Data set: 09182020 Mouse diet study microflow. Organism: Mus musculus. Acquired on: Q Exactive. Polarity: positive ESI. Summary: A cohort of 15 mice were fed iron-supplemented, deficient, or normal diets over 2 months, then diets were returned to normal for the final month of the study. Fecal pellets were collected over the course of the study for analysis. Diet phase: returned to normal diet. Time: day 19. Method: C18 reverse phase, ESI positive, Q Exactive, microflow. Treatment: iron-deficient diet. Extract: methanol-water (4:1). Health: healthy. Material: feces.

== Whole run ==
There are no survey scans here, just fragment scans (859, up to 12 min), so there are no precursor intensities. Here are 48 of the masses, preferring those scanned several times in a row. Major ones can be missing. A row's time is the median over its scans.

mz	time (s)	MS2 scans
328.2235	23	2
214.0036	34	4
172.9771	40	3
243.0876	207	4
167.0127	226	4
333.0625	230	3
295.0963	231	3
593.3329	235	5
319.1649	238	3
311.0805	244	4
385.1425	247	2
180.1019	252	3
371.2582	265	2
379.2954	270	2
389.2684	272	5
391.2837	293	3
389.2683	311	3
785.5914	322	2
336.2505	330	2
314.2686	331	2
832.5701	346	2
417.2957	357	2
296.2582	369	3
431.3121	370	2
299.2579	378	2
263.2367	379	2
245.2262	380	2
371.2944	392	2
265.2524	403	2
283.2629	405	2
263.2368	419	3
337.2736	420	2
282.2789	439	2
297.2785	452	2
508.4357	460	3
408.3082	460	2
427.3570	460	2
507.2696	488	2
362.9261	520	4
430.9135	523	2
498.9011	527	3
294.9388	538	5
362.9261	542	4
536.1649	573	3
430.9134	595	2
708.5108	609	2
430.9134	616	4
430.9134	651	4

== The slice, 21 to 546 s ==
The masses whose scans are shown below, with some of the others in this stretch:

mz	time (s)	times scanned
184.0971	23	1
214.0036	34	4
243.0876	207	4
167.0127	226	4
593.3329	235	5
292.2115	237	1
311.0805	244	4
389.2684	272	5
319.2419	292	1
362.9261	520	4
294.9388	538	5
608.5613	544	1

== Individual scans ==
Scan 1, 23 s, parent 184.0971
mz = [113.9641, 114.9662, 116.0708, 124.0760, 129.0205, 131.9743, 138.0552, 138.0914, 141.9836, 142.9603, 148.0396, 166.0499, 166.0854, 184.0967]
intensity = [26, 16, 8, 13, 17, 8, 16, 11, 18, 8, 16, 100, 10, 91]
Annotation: Best ion formula, uncertain: C9H14NO3+. May be an in-source fragment.

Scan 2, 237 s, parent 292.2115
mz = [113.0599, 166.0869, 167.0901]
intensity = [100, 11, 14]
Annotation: Likely formula C14H26O5 ([M+NH4]+, ion C14H30NO5+).
Chance of each structure for C14H26O5 [M+NH4]+: 0.11 2-[2-(2-butoxyethoxy)ethoxy]ethyl 2-methylprop-2-enoate, C=C(C)C(=O)OCCOCCOCCOCCCC; 0.89 other
Peak formulas, by exact mass: m/z 113.0599 C6H9O2+

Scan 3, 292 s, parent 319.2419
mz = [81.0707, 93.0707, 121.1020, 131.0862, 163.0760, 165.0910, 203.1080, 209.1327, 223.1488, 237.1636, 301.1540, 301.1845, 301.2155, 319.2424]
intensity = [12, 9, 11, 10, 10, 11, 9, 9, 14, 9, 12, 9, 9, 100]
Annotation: Best ion formula, uncertain: C24H31+. Another ion of the same compound would help confirm this.
Peak formulas, by exact mass: m/z 319.2424 C24H31+ (precursor); m/z 237.1636 C18H21+ (loss of C6H10); m/z 223.1488 C17H19+ (loss of C7H12); m/z 209.1327 C16H17+; m/z 131.0862 C10H11+; m/z 93.0707 C7H9+; m/z 81.0707 C6H9+

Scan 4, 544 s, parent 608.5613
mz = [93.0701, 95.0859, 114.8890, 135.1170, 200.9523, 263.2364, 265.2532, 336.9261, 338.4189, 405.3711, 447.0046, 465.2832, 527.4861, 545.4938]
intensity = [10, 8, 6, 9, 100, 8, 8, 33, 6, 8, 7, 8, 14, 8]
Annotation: Ion formula C38H74NO4+; adduct and structure open. Some main peaks are unassigned, so the spectrum may be mixed.

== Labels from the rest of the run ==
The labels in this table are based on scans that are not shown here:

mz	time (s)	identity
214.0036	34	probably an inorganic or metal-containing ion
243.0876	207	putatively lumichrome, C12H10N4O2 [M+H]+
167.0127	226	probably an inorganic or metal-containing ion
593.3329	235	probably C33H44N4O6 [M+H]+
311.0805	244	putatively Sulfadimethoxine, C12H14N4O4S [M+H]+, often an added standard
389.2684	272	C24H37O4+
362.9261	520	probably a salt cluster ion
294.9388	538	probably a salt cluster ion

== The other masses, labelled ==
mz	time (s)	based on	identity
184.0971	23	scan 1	tentatively C9H14NO3+
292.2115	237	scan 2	probably C14H26O5 [M+NH4]+
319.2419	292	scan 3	tentatively C24H31+
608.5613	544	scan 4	probably C38H74NO4+ (the spectrum may be mixed)